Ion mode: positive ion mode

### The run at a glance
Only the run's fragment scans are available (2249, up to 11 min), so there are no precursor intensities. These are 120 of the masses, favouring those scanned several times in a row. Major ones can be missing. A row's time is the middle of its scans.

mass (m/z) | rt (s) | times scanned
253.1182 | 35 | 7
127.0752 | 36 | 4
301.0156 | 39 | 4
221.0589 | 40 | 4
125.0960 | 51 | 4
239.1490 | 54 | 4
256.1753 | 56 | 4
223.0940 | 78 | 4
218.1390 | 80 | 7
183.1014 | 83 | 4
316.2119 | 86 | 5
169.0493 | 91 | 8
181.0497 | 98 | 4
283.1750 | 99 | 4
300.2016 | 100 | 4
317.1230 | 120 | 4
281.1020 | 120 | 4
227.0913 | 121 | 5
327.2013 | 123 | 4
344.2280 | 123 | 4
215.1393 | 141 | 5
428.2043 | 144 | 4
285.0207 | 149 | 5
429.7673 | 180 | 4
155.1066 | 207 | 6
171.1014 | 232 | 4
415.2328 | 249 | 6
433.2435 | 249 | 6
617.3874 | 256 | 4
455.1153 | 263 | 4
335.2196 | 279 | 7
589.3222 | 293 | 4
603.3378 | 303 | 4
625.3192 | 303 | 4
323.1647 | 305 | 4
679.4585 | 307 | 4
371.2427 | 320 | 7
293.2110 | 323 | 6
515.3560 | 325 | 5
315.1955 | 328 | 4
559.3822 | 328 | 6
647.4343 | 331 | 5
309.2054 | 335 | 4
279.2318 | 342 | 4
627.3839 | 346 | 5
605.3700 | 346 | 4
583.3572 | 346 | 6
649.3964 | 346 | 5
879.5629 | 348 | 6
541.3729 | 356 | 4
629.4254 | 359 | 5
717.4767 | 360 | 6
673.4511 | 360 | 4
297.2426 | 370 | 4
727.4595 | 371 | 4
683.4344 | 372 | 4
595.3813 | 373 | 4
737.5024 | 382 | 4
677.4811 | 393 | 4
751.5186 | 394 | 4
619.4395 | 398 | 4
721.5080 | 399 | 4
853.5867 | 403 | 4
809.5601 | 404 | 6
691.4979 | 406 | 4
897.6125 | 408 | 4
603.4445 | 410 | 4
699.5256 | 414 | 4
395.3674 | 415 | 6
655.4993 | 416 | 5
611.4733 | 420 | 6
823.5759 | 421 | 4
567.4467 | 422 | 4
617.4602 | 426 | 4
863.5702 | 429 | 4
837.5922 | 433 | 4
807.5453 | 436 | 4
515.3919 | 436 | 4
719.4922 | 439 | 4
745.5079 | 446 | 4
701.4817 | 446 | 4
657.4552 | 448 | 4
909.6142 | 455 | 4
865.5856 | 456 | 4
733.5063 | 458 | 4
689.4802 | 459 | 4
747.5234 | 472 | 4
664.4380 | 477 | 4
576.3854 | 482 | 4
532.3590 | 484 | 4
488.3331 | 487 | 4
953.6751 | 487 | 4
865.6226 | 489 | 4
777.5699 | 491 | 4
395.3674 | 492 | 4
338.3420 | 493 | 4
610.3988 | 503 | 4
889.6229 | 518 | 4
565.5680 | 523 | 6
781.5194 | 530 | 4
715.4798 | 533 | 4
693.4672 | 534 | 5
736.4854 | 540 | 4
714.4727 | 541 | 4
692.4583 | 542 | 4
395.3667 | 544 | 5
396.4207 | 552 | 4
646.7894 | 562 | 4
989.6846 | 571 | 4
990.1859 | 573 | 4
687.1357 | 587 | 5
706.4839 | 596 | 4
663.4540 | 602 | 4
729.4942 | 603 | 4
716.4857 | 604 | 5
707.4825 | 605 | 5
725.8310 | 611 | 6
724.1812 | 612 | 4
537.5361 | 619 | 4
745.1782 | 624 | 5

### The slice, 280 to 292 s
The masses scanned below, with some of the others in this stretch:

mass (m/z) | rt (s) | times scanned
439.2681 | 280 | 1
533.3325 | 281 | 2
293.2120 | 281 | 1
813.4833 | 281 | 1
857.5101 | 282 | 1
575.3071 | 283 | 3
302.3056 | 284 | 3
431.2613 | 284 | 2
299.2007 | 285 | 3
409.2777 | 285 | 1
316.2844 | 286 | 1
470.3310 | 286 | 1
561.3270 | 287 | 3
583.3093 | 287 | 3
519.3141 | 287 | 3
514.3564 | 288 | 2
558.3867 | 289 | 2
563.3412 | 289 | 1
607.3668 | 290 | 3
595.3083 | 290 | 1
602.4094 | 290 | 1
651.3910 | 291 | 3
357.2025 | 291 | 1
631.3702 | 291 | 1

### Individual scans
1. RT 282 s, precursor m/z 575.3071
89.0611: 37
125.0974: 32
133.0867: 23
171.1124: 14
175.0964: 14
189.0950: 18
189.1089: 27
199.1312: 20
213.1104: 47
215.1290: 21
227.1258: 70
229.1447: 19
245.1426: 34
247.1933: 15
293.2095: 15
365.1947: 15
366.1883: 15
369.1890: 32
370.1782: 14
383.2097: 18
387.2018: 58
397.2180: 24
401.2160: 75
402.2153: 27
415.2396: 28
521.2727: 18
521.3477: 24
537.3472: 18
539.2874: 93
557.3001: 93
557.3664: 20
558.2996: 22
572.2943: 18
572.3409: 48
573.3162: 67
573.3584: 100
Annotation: Tentative composition C28H47O12+. A better scan would help confirm this.

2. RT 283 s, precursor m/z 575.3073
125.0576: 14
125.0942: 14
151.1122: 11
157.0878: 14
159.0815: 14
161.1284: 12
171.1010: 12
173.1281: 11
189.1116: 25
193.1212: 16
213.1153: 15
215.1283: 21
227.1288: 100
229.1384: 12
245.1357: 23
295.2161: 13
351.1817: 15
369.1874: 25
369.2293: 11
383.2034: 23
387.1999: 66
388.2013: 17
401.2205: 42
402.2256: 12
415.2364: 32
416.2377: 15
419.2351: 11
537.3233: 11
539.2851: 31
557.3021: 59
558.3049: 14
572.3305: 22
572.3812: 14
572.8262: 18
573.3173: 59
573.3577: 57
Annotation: Tentative composition C28H47O12+. A better scan would help confirm this.

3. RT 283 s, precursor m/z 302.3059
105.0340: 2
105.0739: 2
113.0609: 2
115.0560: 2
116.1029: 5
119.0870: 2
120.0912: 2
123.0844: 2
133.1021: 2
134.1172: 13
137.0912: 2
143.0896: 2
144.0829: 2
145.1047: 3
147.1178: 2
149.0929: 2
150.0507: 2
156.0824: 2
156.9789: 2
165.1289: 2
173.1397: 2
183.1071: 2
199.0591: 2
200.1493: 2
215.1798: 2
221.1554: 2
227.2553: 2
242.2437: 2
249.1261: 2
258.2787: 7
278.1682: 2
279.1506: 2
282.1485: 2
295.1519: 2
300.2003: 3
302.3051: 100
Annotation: Tentative composition C18H40NO2+. A better scan would help confirm this.

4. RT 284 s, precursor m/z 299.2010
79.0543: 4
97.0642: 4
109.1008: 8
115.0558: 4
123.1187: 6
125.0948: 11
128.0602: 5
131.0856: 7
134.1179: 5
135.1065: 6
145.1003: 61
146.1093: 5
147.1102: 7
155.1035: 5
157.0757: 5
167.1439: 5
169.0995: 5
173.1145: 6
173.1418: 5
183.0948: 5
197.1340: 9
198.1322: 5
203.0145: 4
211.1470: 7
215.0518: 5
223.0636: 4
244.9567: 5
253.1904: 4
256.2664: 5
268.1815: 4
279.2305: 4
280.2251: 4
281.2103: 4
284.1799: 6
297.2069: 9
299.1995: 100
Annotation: Tentative composition C20H27O2+. A better scan would help confirm this.
Assigned peaks: 79.0543 C6H7+ | 97.0642 C6H9O+ | 109.1008 C8H13+ | 131.0856 C10H11+ | 145.1003 C11H13+ | 211.1470 C16H19+ | 299.1995 precursor

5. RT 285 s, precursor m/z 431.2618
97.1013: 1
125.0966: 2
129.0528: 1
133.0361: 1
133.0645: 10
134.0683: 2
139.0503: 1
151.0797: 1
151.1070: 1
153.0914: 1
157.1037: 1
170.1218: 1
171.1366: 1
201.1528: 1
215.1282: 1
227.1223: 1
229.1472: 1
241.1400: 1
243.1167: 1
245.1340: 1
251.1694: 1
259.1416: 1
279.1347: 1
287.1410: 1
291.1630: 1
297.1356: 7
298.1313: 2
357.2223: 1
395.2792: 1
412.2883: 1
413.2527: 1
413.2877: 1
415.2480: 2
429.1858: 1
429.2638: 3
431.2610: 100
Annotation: Ion formula C20H40NaO8+; adduct and structure open. This ion alone may not settle the call.

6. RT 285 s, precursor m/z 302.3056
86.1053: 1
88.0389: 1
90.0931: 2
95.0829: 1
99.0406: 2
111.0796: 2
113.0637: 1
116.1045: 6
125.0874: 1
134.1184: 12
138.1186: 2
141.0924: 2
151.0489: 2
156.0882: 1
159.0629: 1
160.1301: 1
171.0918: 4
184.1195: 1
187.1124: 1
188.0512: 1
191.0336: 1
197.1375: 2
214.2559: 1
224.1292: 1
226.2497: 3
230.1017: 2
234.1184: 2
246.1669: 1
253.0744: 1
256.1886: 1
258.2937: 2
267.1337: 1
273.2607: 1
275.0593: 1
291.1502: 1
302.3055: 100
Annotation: Tentative composition C18H40NO2+.

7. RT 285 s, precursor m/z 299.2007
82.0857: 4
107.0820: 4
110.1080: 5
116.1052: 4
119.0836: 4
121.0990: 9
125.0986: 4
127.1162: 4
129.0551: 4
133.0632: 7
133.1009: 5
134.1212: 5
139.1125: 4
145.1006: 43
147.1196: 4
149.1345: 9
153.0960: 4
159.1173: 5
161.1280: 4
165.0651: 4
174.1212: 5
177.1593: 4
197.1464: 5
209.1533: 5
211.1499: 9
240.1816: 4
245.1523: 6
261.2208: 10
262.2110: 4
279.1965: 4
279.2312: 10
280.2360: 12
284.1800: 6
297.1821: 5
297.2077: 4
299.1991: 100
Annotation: Tentative composition C20H27O2+.

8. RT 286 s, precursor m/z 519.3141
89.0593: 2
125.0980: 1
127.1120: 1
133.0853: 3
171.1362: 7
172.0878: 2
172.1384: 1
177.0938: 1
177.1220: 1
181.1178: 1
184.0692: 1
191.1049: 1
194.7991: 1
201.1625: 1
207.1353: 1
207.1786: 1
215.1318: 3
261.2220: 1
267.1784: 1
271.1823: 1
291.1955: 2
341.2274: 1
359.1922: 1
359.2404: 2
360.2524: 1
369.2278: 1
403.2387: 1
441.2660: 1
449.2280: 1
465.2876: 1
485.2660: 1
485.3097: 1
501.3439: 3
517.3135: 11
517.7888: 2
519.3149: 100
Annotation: Tentative composition C24H48NaO10+. This ion alone may not settle the call.

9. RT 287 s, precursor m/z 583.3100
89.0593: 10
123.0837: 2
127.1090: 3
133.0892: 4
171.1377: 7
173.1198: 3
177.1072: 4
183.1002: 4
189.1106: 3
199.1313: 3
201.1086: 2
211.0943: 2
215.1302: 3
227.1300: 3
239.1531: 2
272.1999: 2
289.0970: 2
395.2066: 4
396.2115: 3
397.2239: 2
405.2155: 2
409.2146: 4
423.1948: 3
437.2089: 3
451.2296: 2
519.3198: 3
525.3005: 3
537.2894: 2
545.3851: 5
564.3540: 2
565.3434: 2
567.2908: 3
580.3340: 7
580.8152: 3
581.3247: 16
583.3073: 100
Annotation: Tentative composition C28H48NaO11+. This ion alone may not settle the call.

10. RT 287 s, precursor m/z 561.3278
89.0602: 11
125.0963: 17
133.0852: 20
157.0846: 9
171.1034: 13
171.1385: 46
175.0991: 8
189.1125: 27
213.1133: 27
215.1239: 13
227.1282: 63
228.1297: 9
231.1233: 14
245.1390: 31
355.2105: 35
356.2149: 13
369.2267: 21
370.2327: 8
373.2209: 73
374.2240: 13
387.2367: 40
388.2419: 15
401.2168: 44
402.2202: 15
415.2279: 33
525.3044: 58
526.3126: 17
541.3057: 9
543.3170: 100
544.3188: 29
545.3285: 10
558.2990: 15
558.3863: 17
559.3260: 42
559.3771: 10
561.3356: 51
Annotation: Mass differences fit H2O to 543.3170. Small ions: 125.0963 C8H13O+. No formula scored well. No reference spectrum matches.

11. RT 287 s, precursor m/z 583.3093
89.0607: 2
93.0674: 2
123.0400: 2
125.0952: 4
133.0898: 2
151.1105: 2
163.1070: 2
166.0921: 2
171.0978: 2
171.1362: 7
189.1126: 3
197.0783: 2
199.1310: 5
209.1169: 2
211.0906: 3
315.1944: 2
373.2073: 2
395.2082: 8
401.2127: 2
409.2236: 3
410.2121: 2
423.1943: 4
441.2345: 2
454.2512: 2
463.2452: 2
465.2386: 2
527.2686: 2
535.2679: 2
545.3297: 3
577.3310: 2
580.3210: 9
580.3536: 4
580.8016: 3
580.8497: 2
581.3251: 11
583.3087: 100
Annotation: Ion formula C28H48NaO11+; adduct and structure open. This ion alone may not settle the call.

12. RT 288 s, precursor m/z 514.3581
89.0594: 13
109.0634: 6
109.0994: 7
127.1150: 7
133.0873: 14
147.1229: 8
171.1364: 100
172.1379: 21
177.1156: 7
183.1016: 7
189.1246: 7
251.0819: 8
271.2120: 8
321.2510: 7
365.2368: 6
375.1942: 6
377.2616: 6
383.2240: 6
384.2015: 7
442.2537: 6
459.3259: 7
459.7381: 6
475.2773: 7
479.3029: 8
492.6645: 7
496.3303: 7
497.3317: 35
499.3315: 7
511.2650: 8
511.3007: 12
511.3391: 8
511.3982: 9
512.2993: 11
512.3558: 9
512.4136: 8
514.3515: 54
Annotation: Mass differences fit NH3 to 497.3317. Small ions: 89.0594 C4H9O2+. No formula scored well. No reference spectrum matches.

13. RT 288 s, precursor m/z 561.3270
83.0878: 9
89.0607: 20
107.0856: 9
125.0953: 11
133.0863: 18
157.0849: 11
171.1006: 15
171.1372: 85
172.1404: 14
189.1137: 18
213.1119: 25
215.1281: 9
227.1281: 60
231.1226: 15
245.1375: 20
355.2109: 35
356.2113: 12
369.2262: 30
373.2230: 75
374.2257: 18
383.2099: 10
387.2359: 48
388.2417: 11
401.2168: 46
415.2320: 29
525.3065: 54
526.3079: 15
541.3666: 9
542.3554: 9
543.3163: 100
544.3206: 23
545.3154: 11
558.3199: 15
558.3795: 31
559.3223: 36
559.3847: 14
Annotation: Mass differences fit H2O to 543.3163, 2 H2O to 525.3065. Small ions: 107.0856 C8H11+. No formula scored well. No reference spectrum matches.

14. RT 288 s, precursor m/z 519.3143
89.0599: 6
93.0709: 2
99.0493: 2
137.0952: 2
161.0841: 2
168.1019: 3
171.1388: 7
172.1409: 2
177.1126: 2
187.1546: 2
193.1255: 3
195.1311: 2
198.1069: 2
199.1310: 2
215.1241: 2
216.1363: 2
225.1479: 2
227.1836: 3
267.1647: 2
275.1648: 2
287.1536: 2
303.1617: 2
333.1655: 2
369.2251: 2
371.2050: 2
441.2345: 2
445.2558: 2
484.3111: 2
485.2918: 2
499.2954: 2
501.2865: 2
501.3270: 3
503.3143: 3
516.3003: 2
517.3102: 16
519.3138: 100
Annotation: Tentative composition C24H48NaO10+. This ion alone may not settle the call.

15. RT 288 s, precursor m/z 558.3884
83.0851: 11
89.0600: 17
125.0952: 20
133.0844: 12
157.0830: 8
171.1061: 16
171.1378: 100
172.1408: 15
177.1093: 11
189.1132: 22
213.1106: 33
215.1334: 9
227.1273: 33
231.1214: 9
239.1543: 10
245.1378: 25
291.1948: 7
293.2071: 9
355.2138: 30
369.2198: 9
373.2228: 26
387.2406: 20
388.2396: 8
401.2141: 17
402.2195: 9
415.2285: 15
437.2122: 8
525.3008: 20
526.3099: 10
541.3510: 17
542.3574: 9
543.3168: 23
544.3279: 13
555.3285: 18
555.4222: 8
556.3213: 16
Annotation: Small ions: 171.1378 C10H19O2+, 89.0600 C4H9O2+, 83.0851 C6H11+. No formula scored well. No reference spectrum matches.

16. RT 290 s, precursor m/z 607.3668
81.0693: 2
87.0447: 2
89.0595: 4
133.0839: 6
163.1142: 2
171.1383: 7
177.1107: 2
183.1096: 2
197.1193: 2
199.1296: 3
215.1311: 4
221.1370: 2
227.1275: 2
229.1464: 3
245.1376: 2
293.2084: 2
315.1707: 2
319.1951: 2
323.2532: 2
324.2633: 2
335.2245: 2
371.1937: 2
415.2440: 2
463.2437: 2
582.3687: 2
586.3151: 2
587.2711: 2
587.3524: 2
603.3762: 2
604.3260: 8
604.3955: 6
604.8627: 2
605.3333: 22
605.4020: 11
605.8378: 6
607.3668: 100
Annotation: Tentative composition C28H56NaO12+. This ion alone may not settle the call.

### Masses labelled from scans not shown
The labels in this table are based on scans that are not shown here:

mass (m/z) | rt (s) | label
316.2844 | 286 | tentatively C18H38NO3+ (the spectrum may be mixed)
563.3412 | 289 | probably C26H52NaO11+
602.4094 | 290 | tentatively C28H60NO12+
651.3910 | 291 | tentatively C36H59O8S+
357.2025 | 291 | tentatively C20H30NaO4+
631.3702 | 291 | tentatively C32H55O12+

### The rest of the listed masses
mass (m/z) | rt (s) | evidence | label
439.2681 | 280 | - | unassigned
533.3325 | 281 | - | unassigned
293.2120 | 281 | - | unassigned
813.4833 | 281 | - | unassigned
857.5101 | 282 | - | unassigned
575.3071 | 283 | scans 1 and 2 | tentatively C28H47O12+
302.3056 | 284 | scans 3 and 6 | tentatively C18H40NO2+
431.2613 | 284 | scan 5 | probably C20H40NaO8+
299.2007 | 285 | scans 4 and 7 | tentatively C20H27O2+
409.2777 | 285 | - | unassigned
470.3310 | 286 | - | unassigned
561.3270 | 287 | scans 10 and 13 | unassigned
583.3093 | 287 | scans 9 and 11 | tentatively C28H48NaO11+
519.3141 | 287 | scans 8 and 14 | tentatively C24H48NaO10+
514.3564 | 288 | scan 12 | unassigned
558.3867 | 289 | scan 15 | unassigned
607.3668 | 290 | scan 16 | tentatively C28H56NaO12+
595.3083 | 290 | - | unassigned